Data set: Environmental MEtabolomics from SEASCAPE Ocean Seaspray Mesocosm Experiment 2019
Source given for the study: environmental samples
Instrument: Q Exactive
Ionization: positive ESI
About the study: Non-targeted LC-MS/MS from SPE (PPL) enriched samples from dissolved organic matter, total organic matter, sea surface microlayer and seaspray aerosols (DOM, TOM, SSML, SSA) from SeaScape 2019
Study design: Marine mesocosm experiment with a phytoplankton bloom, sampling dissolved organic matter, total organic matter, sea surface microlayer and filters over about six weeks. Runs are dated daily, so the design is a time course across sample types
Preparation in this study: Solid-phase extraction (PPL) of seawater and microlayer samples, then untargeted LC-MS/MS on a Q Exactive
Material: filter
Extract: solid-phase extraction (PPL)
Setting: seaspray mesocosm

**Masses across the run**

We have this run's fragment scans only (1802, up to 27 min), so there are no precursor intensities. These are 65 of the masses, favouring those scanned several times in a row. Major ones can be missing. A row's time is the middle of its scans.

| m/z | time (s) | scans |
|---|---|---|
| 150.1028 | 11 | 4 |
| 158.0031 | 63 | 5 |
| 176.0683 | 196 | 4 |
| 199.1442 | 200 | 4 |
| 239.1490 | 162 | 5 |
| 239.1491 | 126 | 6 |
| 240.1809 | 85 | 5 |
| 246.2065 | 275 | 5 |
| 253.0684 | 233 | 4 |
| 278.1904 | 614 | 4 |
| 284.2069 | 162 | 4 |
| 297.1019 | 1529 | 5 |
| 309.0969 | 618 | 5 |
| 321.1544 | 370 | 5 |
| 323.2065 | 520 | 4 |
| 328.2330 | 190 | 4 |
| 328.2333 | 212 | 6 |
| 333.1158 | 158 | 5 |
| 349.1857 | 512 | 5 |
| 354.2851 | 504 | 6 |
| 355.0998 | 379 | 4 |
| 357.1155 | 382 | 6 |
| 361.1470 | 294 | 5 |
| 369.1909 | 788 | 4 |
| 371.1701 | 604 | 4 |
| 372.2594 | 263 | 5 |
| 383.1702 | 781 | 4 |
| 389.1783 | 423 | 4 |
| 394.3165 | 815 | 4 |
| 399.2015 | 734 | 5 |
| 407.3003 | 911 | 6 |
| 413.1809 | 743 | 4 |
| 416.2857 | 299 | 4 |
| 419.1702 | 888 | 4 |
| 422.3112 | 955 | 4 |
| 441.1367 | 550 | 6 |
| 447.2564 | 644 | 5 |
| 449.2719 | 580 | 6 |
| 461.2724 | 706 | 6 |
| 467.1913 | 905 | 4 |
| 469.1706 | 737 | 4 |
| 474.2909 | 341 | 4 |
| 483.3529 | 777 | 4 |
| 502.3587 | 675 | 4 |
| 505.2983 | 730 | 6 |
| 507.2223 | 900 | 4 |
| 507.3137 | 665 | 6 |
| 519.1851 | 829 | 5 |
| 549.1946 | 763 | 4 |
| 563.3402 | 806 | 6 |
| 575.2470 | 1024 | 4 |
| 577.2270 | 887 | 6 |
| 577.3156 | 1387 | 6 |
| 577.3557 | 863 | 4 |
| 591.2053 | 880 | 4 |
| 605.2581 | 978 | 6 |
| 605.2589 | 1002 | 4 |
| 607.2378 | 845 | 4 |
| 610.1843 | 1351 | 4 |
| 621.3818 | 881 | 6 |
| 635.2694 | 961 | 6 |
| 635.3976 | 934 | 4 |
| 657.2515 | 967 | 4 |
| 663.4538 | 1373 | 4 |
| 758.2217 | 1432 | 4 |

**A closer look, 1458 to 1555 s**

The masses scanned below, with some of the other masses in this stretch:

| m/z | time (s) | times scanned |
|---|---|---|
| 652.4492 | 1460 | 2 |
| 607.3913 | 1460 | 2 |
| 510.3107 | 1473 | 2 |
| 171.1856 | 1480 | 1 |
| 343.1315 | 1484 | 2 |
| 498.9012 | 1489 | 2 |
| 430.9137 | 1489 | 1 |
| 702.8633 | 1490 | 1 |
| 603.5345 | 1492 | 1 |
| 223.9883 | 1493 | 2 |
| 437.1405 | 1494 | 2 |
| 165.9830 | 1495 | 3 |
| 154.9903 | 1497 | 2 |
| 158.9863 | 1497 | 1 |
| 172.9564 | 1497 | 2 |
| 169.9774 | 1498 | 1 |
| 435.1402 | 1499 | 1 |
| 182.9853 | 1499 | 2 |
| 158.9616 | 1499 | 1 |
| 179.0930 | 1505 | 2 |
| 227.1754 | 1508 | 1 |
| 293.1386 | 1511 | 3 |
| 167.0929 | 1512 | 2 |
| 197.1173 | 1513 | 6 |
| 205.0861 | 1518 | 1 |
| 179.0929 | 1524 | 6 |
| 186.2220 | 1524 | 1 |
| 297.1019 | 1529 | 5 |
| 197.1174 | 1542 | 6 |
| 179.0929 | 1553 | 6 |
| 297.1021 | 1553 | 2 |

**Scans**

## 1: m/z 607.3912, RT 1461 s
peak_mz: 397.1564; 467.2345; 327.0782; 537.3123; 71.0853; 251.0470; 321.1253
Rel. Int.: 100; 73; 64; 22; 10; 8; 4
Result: C38H56O4P+; most likely C38H55O4P as [M+H]+. No structure assigned. Class: Organic phosphoric acids and derivatives.
Annotated peaks:
  537.3123 = C33H46O4P+ (loss of C5H10)
  467.2345 = C28H36O4P+
  397.1564 = C23H26O4P+
  327.0782 = C18H16O4P+
  321.1253 = C17H22O4P+
  251.0470 = C12H12O4P+
  71.0853 = C5H11+
Candidates for C38H55O4P [M+H]+, with the chance of each:
  11% CCC(C)(C)c1ccc(OP(=O)(Oc2ccccc2)Oc2ccc(C(C)(C)CC)cc2C(C)(C)CC)c(C(C)(C)CC)c1 (in silico)
  5% CCC(C)(C)c1ccc(OP(=O)(Oc2ccc(C(C)(C)CC)cc2)Oc2ccc(C(C)(C)CC)cc2C(C)(C)CC)cc1 (in silico)
  84% something else

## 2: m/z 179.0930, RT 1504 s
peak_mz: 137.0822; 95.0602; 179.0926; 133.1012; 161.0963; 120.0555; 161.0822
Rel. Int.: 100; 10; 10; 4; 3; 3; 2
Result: Composition C8H11N4O+; not identified further.
Annotated peaks:
  179.0926 = C8H11N4O+ (precursor)
  137.0822 = C6H9N4+ (loss of C2H2O)
  95.0602 = C5H7N2+ (loss of C3H4N2O)

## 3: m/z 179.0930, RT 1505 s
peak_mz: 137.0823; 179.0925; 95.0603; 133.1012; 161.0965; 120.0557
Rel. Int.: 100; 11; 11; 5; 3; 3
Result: Composition C8H11N4O+; not identified further.
Annotated peaks:
  179.0925 = C8H11N4O+ (precursor)
  137.0823 = C6H9N4+ (loss of C2H2O)
  95.0603 = C5H7N2+ (loss of C3H4N2O)

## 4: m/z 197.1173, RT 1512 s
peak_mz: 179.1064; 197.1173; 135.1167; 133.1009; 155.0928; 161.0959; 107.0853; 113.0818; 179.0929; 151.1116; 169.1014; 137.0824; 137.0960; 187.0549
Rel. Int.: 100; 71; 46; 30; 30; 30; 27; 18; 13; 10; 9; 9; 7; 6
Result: Formula C11H16O3, ion [M+H]+. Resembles Loliolide (OC1CC(C)(C)C2=CC(=O)OC2(C)C1) but not peak for peak; possibly an isomer. (Benzofurans).
Annotated peaks:
  197.1173 = C11H17O3+ (precursor)
  179.1064 = C11H15O2+ (loss of H2O)
  161.0959 = C11H13O+ (loss of 2 H2O)
  151.1116 = C10H15O+ (loss of CH2O2)
  137.0960 = C9H13O+ (loss of C2H4O2)
  135.1167 = C10H15+ (loss of CH2O3)
  133.1009 = C10H13+ (loss of CH2O2 + H2O)
  107.0853 = C8H11+ (loss of C3H6O3)

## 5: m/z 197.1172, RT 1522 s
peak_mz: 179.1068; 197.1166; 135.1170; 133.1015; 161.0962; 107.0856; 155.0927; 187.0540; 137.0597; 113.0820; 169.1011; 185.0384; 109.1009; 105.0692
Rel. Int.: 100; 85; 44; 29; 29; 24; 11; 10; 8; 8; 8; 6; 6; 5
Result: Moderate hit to Loliolide, CC1(C)CC(O)CC2(C)OC(=O)C=C12; C11H16O3 as [M+H]+. The formula is firmer than the structure.
Annotated peaks:
  197.1166 = C11H17O3+ (precursor)
  179.1068 = C11H15O2+ (loss of H2O)
  161.0962 = C11H13O+ (loss of 2 H2O)
  137.0597 = C8H9O2+ (loss of C3H8O)
  135.1170 = C10H15+ (loss of CH2O3)
  133.1015 = C10H13+ (loss of CH2O2 + H2O)
  109.1009 = C8H13+ (loss of C3H4O3)
  107.0856 = C8H11+ (loss of C3H6O3)
  105.0692 = C8H9+ (loss of C3H8O3)

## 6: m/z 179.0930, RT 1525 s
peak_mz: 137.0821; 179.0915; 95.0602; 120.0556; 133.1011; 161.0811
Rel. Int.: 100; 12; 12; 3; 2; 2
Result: C8H11N4O+; most likely C8H10N4O as [M+H]+. No structure assigned.
Annotated peaks:
  179.0915 = C8H11N4O+ (precursor)
  137.0821 = C6H9N4+ (loss of C2H2O)
  95.0602 = C5H7N2+ (loss of C3H4N2O)

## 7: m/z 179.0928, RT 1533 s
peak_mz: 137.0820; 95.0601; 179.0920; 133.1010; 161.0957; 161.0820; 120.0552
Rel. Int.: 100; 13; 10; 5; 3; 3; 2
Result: Composition C8H11N4O+; not identified further.
Annotated peaks:
  179.0920 = C8H11N4O+ (precursor)
  137.0820 = C6H9N4+ (loss of C2H2O)
  95.0601 = C5H7N2+ (loss of C3H4N2O)

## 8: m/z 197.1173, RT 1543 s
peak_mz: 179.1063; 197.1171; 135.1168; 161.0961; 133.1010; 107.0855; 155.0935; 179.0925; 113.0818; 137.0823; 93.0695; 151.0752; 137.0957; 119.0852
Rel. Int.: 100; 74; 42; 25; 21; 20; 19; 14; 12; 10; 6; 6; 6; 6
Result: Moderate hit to Loliolide, CC1(C)CC(O)CC2(C)OC(=O)C=C12; C11H16O3 as [M+H]+. The formula is firmer than the structure.
Annotated peaks:
  197.1171 = C11H17O3+ (precursor)
  179.1063 = C11H15O2+ (loss of H2O)
  161.0961 = C11H13O+ (loss of 2 H2O)
  151.0752 = C9H11O2+ (loss of C2H6O)
  137.0957 = C9H13O+ (loss of C2H4O2)
  135.1168 = C10H15+ (loss of CH2O3)
  133.1010 = C10H13+ (loss of CH2O2 + H2O)
  119.0852 = C9H11+ (loss of C2H6O3)
  107.0855 = C8H11+ (loss of C3H6O3)
  93.0695 = C7H9+

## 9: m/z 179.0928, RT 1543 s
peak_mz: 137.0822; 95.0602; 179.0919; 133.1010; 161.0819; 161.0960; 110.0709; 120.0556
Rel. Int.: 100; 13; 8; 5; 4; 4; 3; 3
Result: Composition C8H11N4O+; not identified further.
Annotated peaks:
  179.0919 = C8H11N4O+ (precursor)
  137.0822 = C6H9N4+ (loss of C2H2O)
  95.0602 = C5H7N2+ (loss of C3H4N2O)

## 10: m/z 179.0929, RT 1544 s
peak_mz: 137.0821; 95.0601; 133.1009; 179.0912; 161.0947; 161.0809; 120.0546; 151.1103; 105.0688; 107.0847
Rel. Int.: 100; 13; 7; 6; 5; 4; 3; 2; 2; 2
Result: C8H11N4O+; most likely C8H10N4O as [M+H]+. No structure assigned.
Annotated peaks:
  179.0912 = C8H11N4O+ (precursor)
  137.0821 = C6H9N4+ (loss of C2H2O)
  95.0601 = C5H7N2+ (loss of C3H4N2O)

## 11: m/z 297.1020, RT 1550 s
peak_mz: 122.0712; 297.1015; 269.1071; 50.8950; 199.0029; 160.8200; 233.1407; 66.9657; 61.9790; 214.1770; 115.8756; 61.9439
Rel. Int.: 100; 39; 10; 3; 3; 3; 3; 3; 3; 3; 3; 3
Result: Composition C12H17N4O3S+; not identified further. Class: Diazines.
Annotated peaks:
  297.1015 = C12H17N4O3S+ (precursor)
  269.1071 = C11H17N4O2S+ (loss of CO)
  122.0712 = C6H8N3+

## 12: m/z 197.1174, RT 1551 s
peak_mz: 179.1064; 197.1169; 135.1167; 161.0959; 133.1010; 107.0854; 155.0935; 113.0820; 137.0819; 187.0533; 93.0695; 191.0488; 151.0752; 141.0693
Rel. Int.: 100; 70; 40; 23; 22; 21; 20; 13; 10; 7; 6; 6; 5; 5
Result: Tentative: Loliolide (C11H16O3, [M+H]+), CC1(C)CC(O)CC2(C)OC(=O)C=C12, or a close isomer. (Benzofurans).
Annotated peaks:
  197.1169 = C11H17O3+ (precursor)
  179.1064 = C11H15O2+ (loss of H2O)
  161.0959 = C11H13O+ (loss of 2 H2O)
  151.0752 = C9H11O2+ (loss of C2H6O)
  135.1167 = C10H15+ (loss of CH2O3)
  133.1010 = C10H13+ (loss of CH2O2 + H2O)
  107.0854 = C8H11+ (loss of C3H6O3)
  93.0695 = C7H9+

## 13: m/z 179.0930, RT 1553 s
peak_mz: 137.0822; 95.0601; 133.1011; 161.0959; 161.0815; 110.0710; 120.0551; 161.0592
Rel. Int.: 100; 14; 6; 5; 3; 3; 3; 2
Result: C8H11N4O+; most likely C8H10N4O as [M+H]+. No structure assigned.
Annotated peaks:
  137.0822 = C6H9N4+ (loss of C2H2O)
  95.0601 = C5H7N2+ (loss of C3H4N2O)

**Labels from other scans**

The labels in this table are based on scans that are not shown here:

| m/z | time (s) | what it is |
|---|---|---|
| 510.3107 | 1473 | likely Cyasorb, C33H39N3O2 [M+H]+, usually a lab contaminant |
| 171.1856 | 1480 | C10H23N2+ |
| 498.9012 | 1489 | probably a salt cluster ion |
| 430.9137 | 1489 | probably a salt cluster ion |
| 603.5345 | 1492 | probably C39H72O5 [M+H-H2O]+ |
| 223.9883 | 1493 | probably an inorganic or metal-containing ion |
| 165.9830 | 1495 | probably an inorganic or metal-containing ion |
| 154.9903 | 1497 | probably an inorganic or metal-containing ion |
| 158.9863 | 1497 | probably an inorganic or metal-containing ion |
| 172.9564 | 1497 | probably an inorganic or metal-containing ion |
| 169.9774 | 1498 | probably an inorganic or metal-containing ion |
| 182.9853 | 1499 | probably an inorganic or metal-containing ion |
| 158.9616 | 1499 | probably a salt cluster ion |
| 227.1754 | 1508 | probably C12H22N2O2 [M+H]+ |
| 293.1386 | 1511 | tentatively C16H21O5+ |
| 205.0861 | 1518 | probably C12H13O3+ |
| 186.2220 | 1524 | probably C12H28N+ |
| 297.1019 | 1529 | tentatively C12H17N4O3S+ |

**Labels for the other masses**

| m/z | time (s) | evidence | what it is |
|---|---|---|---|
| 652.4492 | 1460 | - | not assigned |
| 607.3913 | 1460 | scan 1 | probably C38H55O4P [M+H]+ |
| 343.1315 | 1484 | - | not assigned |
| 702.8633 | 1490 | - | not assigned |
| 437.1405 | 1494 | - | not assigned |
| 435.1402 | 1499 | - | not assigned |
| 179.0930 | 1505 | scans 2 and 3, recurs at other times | C8H11N4O+ (perhaps background, or a peak's tail) |
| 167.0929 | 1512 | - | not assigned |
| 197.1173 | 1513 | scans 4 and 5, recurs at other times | tentatively Loliolide or an isomer, C11H16O3 [M+H]+ (perhaps background, or a peak's tail) |
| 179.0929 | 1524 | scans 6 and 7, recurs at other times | probably C8H10N4O [M+H]+ (perhaps background, or a peak's tail) |
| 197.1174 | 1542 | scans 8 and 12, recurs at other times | tentatively Loliolide or an isomer, C11H16O3 [M+H]+ (perhaps background, or a peak's tail) |
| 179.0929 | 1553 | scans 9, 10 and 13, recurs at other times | probably C8H10N4O [M+H]+ (perhaps background, or a peak's tail) |
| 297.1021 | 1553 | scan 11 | C12H17N4O3S+ |